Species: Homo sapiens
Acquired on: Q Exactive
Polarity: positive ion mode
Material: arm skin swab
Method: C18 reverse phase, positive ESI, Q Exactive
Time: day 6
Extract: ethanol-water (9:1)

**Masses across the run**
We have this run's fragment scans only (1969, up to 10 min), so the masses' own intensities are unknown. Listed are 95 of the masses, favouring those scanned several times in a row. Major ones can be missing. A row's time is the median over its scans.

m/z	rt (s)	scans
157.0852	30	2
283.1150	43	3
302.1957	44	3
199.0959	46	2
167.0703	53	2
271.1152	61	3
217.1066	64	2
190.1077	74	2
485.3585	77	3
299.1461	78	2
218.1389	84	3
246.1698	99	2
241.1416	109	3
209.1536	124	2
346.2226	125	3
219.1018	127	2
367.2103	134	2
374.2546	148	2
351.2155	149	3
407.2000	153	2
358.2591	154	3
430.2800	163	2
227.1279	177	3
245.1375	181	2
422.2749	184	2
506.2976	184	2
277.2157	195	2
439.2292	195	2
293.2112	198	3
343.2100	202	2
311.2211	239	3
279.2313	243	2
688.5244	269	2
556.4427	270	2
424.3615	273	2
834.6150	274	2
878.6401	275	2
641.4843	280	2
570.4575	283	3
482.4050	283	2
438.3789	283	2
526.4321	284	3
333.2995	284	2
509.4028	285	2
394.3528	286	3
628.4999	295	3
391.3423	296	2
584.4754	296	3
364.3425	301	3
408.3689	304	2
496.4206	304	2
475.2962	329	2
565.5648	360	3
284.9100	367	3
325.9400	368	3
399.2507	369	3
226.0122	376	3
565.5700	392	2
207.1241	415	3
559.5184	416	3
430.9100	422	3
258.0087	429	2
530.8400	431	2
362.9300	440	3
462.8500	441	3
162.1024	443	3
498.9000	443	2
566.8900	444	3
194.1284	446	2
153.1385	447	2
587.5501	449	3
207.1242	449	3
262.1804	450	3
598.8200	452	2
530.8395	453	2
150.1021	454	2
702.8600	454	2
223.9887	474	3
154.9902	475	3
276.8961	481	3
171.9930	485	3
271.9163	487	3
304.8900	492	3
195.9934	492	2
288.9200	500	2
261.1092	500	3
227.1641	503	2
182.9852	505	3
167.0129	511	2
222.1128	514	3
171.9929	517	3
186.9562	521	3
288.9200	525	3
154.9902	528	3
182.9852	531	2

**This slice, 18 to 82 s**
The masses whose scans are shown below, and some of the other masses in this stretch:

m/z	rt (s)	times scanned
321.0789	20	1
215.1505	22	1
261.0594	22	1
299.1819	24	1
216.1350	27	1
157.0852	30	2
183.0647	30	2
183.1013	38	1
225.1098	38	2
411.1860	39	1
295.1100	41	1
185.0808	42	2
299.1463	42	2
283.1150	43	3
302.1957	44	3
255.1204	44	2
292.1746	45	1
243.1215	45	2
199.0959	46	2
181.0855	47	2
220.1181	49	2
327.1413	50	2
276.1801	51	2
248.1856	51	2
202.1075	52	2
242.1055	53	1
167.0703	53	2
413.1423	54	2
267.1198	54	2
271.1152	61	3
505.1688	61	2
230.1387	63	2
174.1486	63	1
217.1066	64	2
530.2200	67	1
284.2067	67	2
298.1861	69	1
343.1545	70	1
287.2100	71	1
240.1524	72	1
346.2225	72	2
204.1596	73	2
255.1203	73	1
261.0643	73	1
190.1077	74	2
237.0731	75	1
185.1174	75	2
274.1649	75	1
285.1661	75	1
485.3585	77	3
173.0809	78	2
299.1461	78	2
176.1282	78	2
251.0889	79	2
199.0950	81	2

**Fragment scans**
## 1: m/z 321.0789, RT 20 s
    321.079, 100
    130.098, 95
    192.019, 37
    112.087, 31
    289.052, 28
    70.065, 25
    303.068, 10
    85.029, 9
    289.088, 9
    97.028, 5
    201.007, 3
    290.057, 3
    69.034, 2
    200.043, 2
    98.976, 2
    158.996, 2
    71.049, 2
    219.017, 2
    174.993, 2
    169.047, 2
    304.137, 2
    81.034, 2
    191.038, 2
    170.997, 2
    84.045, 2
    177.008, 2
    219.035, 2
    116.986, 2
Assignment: Precursor loses H2O to 303.068, CH4O to 289.052. Fragments with one fitting formula: 85.029 C4H5O2+, 70.065 C4H8N+. Possible markers: 70.065 (proline immonium).

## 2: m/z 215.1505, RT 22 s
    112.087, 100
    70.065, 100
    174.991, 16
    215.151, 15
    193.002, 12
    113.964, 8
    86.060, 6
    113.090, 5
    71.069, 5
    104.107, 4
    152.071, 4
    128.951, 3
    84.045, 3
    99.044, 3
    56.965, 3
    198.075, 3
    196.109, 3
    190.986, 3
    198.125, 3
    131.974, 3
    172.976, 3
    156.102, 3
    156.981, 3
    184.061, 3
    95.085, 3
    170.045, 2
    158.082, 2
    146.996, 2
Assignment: C9H19N4O2+; most likely C9H18N4O2 as [M+H]+. No structure assigned.
Assigned peaks:
  215.151 C9H19N4O2+ precursor
  112.087 C5H10N3+
  104.107 C5H14NO+
  86.060 C4H8NO+
  70.065 C4H8N+

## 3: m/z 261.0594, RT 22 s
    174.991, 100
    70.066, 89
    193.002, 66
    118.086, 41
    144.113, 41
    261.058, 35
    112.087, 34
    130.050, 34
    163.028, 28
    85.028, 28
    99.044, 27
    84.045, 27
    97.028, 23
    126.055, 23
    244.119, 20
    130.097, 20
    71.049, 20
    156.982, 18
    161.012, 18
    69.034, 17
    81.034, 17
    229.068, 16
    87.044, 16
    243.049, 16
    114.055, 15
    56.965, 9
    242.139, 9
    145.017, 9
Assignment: Precursor loses H2O to 243.049, C6H8O6 to 85.028. Fragments with one fitting formula: 130.050 C5H8NO3+, 126.055 C6H8NO2+, 114.055 C5H8NO2+, 97.028 C5H5O2+, 87.044 C4H7O2+, 85.028 C4H5O2+, 84.045 C4H6NO+, 81.034 C5H5O+, 71.049 C4H7O+, 70.066 C4H8N+, 69.034 C4H5O+. Possible markers: 84.045 (glutamate or glutamine fragment), 70.066 (proline immonium).

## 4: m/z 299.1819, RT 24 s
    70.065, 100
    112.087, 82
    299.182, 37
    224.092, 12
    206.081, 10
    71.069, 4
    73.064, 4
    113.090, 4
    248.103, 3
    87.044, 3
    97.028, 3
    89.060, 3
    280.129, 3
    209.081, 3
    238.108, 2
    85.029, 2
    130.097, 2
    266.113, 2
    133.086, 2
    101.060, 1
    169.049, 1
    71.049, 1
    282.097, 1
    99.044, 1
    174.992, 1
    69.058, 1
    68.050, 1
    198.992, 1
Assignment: Fragments with one fitting formula: 112.087 C5H10N3+, 70.065 C4H8N+. Possible markers: 70.065 (proline immonium).

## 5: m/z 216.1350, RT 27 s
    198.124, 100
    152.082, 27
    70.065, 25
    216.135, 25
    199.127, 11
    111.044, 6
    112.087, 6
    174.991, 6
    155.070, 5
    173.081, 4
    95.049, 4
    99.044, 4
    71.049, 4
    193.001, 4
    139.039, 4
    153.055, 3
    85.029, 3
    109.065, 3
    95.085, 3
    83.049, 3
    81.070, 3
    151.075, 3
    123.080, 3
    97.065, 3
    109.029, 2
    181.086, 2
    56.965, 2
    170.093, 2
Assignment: C9H18N3O3+; most likely C9H17N3O3 as [M+H]+. No structure assigned. This scan alone may not settle the call.
Assigned peaks:
  216.135 C9H18N3O3+ precursor
  198.124 C9H16N3O2+ loss of H2O
  155.070 C8H11O3+ loss of CH7N3
  152.082 C7H10N3O+
  112.087 C5H10N3+
  111.044 C6H7O2+
  70.065 C4H8N+

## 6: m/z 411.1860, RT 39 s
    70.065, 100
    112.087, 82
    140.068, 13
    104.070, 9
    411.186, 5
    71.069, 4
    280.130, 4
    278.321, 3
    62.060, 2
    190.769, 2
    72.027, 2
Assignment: Fragments with one fitting formula: 112.087 C5H10N3+, 104.070 C4H10NO2+, 70.065 C4H8N+. Possible markers: 70.065 (proline immonium).

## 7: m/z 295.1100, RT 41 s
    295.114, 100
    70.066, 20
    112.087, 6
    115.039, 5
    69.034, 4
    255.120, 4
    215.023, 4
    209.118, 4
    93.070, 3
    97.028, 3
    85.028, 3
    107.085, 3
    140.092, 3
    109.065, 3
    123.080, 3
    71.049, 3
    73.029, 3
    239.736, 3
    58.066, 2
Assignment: Fragments with one fitting formula: 140.092 C5H10N5+, 115.039 C5H7O3+, 109.065 C7H9O+, 107.085 C8H11+, 93.070 C7H9+, 85.028 C4H5O2+, 73.029 C3H5O2+, 71.049 C4H7O+, 70.066 C4H8N+, 69.034 C4H5O+, 58.066 C3H8N+. Possible markers: 70.066 (proline immonium).

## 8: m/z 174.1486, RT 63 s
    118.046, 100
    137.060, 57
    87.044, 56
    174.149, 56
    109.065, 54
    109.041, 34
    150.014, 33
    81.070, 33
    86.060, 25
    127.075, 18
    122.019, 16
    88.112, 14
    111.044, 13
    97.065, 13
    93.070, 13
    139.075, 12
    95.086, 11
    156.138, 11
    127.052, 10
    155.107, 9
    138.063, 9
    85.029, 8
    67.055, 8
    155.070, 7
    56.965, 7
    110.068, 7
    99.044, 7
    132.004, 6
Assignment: C9H20NO2+; most likely C9H19NO2 as [M+H]+. No structure assigned. Some main peaks are unassigned, so the spectrum may be mixed.

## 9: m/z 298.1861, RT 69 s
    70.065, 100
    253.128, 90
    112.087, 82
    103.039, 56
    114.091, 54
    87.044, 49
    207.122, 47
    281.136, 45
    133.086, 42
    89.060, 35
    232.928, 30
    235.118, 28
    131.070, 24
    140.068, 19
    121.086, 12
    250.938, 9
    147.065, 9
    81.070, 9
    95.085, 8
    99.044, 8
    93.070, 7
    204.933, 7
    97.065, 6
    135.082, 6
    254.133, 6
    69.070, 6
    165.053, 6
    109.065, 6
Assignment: Best ion formula, uncertain: C12H28NO7+.
Assigned peaks:
  253.128 C10H21O7+ loss of C2H7N
  235.118 C10H19O6+
  207.122 C9H19O5+ loss of C3H9NO2
  147.065 C6H11O4+
  133.086 C6H13O3+
  131.070 C6H11O3+
  121.086 C5H13O3+
  109.065 C7H9O+
  103.039 C4H7O3+
  99.044 C5H7O2+
  97.065 C6H9O+
  95.085 C7H11+
  93.070 C7H9+
  89.060 C4H9O2+
  87.044 C4H7O2+
  81.070 C6H9+
  69.070 C5H9+

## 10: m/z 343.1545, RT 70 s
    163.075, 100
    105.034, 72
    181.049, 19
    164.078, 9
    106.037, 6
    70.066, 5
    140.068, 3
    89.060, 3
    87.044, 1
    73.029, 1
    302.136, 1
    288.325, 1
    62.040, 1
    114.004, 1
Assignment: [M+H]+ of C20H22O5; best candidate, uncertain: Di(propylene glycol) dibenzoate, CC(COCC(C)OC(=O)c1ccccc1)OC(=O)c1ccccc1. Likely class: Benzene and substituted derivatives.
Possible structures for C20H22O5 [M+H]+ (probability):
  Di(propylene glycol) dibenzoate, CC(COCC(C)OC(=O)c1ccccc1)OC(=O)c1ccccc1 0.60
  2-(2-benzoyloxypropoxy)propyl benzoate, CC(COC(=O)c1ccccc1)OCC(C)OC(=O)c1ccccc1 0.11
  3-(3-benzoyloxypropoxy)propyl benzoate, O=C(OCCCOCCCOC(=O)c1ccccc1)c1ccccc1 0.10
  2-(1-benzoyloxypropan-2-yloxy)propyl benzoate, CC(COC(=O)c1ccccc1)OC(C)COC(=O)c1ccccc1 0.09
  none of these 0.10
Assigned peaks:
  181.049 C9H9O4+
  163.075 C10H11O2+
  105.034 C7H5O+

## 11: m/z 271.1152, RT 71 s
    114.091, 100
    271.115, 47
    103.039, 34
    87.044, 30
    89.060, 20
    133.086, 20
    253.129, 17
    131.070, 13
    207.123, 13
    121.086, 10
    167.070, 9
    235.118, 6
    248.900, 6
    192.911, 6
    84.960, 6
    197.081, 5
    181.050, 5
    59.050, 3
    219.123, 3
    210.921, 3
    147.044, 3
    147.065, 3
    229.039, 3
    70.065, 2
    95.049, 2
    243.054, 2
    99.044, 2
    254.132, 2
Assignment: Best ion formula, uncertain: C11H20NaO6+. This scan alone may not settle the call.
Assigned peaks:
  271.115 C11H20NaO6+ precursor
  235.118 C10H19O6+ loss of CHNa
  207.123 C9H19O5+ loss of C2HNaO
  197.081 C10H13O4+
  167.070 C9H11O3+
  133.086 C6H13O3+
  131.070 C6H11O3+
  121.086 C5H13O3+
  103.039 C4H7O3+
  89.060 C4H9O2+
  87.044 C4H7O2+

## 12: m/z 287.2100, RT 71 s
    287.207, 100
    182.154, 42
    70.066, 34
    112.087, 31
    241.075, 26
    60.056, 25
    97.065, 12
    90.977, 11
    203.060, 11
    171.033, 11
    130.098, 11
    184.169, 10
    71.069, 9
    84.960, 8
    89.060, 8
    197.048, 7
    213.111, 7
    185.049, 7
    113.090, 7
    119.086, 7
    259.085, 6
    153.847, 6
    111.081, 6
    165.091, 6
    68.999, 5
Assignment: Fragments with one fitting formula: 119.086 C9H11+, 111.081 C7H11O+, 97.065 C6H9O+, 70.066 C4H8N+. Possible markers: 70.066 (proline immonium).

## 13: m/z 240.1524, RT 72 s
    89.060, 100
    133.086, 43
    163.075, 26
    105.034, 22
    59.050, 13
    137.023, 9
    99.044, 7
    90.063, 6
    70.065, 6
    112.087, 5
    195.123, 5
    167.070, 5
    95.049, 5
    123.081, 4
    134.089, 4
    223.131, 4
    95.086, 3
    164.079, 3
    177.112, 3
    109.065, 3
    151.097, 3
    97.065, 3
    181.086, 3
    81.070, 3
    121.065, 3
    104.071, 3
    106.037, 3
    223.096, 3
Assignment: [M+H]+ of C10H22O6, probably pentaethylene glycol, OCCOCCOCCOCCOCCO. The selected precursor is its M+1 isotope peak.

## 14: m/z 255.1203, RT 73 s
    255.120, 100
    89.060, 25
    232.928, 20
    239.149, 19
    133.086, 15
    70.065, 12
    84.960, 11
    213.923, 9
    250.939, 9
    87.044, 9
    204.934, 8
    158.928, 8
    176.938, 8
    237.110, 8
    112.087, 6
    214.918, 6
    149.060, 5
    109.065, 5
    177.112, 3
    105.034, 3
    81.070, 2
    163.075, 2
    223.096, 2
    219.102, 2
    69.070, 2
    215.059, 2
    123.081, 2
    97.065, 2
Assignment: Precursor loses H2O to 237.110. Fragments with one fitting formula: 112.087 C5H10N3+, 89.060 C4H9O2+, 87.044 C4H7O2+, 81.070 C6H9+, 70.065 C4H8N+, 69.070 C5H9+. Possible markers: 89.060 (polyethylene glycol unit), 70.065 (proline immonium).

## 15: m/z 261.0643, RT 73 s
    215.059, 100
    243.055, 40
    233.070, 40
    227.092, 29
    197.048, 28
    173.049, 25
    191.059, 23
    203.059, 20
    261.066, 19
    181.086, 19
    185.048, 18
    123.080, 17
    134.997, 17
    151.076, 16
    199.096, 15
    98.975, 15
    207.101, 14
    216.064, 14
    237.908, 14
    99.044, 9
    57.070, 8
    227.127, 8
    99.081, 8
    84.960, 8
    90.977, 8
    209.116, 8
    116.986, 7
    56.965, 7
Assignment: Reads as metal adduct ion.

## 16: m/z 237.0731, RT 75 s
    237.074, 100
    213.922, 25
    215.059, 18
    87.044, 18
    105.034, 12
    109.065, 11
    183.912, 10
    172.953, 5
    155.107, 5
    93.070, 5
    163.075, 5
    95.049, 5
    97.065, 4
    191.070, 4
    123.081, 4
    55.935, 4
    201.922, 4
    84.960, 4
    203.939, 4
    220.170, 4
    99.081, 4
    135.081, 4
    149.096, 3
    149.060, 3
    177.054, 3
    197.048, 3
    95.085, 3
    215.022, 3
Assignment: C10H14NaO5+; most likely C10H14O5 as [M+Na]+. No structure assigned.
Assigned peaks:
  237.074 C10H14NaO5+ precursor
  177.054 C10H9O3+
  163.075 C10H11O2+
  149.060 C9H9O2+
  135.081 C9H11O+
  123.081 C8H11O+
  109.065 C7H9O+
  105.034 C7H5O+
  99.081 C6H11O+
  97.065 C6H9O+
  95.085 C7H11+
  95.049 C6H7O+
  93.070 C7H9+
  87.044 C4H7O2+

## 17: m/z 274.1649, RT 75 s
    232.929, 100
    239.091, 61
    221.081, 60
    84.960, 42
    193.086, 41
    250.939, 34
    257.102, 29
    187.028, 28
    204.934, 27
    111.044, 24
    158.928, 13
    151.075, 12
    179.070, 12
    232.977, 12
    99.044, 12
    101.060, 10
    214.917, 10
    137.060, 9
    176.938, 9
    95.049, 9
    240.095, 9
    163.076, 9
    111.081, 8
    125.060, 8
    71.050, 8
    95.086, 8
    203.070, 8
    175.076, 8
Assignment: Best ion formula, uncertain: C13H24NO5+. Some main peaks are unassigned, so the spectrum may be mixed.

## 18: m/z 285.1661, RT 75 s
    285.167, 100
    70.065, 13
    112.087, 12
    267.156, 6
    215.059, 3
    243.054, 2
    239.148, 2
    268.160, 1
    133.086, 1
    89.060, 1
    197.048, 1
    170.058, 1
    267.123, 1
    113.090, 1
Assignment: Precursor loses H2O to 267.156. Fragments with one fitting formula: 89.060 C4H9O2+, 70.065 C4H8N+. Possible markers: 70.065 (proline immonium).

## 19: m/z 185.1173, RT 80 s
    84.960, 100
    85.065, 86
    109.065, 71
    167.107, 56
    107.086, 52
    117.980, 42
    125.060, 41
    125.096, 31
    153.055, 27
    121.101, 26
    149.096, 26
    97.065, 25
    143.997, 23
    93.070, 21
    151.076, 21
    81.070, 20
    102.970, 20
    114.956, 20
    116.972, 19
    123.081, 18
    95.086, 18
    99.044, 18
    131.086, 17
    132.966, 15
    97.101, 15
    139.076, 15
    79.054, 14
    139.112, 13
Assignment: C10H17O3+; most likely C10H16O3 as [M+H]+. No structure assigned.
Assigned peaks:
  167.107 C10H15O2+ loss of H2O
  151.076 C9H11O2+
  149.096 C10H13O+ loss of 2 H2O
  139.112 C9H15O+ loss of CH2O2
  139.076 C8H11O2+ loss of C2H6O
  131.086 C10H11+ loss of 3 H2O
  125.096 C8H13O+ loss of C2H4O2
  125.060 C7H9O2+ loss of C3H8O
  123.081 C8H11O+ loss of C2H6O2
  121.101 C9H13+ loss of CH2O2 + H2O
  109.065 C7H9O+ loss of C3H8O2
  107.086 C8H11+ loss of C2H6O3
  99.044 C5H7O2+ loss of C5H10O
  97.101 C7H13+ loss of C3H4O3
  97.065 C6H9O+ loss of C4H8O2
  95.086 C7H11+ loss of C3H6O3
  93.070 C7H9+ loss of C3H8O3
  85.065 C5H9O+
  81.070 C6H9+
  79.054 C6H7+

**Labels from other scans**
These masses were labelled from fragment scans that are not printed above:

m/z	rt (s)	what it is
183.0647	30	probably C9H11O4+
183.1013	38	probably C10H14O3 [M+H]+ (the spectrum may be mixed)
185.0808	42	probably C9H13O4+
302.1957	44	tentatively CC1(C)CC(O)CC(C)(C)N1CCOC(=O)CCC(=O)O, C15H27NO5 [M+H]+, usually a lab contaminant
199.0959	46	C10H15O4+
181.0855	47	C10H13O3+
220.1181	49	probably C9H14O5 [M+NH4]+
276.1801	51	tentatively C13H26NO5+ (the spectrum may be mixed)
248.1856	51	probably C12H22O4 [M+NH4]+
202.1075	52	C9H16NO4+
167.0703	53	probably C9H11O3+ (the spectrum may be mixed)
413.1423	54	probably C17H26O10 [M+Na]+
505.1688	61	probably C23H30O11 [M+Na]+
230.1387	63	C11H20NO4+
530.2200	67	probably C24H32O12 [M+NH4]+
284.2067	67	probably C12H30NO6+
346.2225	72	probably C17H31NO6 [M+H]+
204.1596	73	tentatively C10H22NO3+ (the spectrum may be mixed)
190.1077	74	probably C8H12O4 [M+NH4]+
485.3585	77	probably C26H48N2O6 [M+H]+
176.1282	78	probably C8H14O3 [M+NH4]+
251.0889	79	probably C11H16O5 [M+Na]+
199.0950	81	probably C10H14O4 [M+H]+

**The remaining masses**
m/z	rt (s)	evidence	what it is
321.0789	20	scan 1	unlabelled
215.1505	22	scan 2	probably C9H18N4O2 [M+H]+
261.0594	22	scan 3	unlabelled
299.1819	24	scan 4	unlabelled
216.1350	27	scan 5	probably C9H17N3O3 [M+H]+
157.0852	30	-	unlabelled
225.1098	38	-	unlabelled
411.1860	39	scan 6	unlabelled
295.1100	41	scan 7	unlabelled
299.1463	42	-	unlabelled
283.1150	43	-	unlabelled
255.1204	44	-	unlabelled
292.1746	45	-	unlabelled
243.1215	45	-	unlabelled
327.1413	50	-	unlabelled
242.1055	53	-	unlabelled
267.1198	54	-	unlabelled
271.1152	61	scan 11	tentatively C11H20NaO6+
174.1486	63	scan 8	probably C9H19NO2 [M+H]+ (the spectrum may be mixed)
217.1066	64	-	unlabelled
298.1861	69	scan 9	tentatively C12H28NO7+
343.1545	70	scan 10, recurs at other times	tentatively Di(propylene glycol) dibenzoate, C20H22O5 [M+H]+, usually a lab contaminant (perhaps background, or a peak's tail)
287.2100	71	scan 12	unlabelled
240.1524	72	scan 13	perhaps an isotope peak of C10H23O6+
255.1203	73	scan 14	unlabelled
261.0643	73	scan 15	probably a metal adduct ion
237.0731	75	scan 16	probably C10H14O5 [M+Na]+
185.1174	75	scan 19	probably C10H16O3 [M+H]+
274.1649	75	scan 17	tentatively C13H24NO5+ (the spectrum may be mixed)
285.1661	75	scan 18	unlabelled
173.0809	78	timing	probably [M+H]+ of the molecule that gives 190.1077 (C8H12O4)
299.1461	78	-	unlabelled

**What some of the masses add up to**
- At 74 s, 2 masses probably come from one molecule, C8H12O4: 190.1077 [M+NH4]+ and 173.0809 [M+H]+.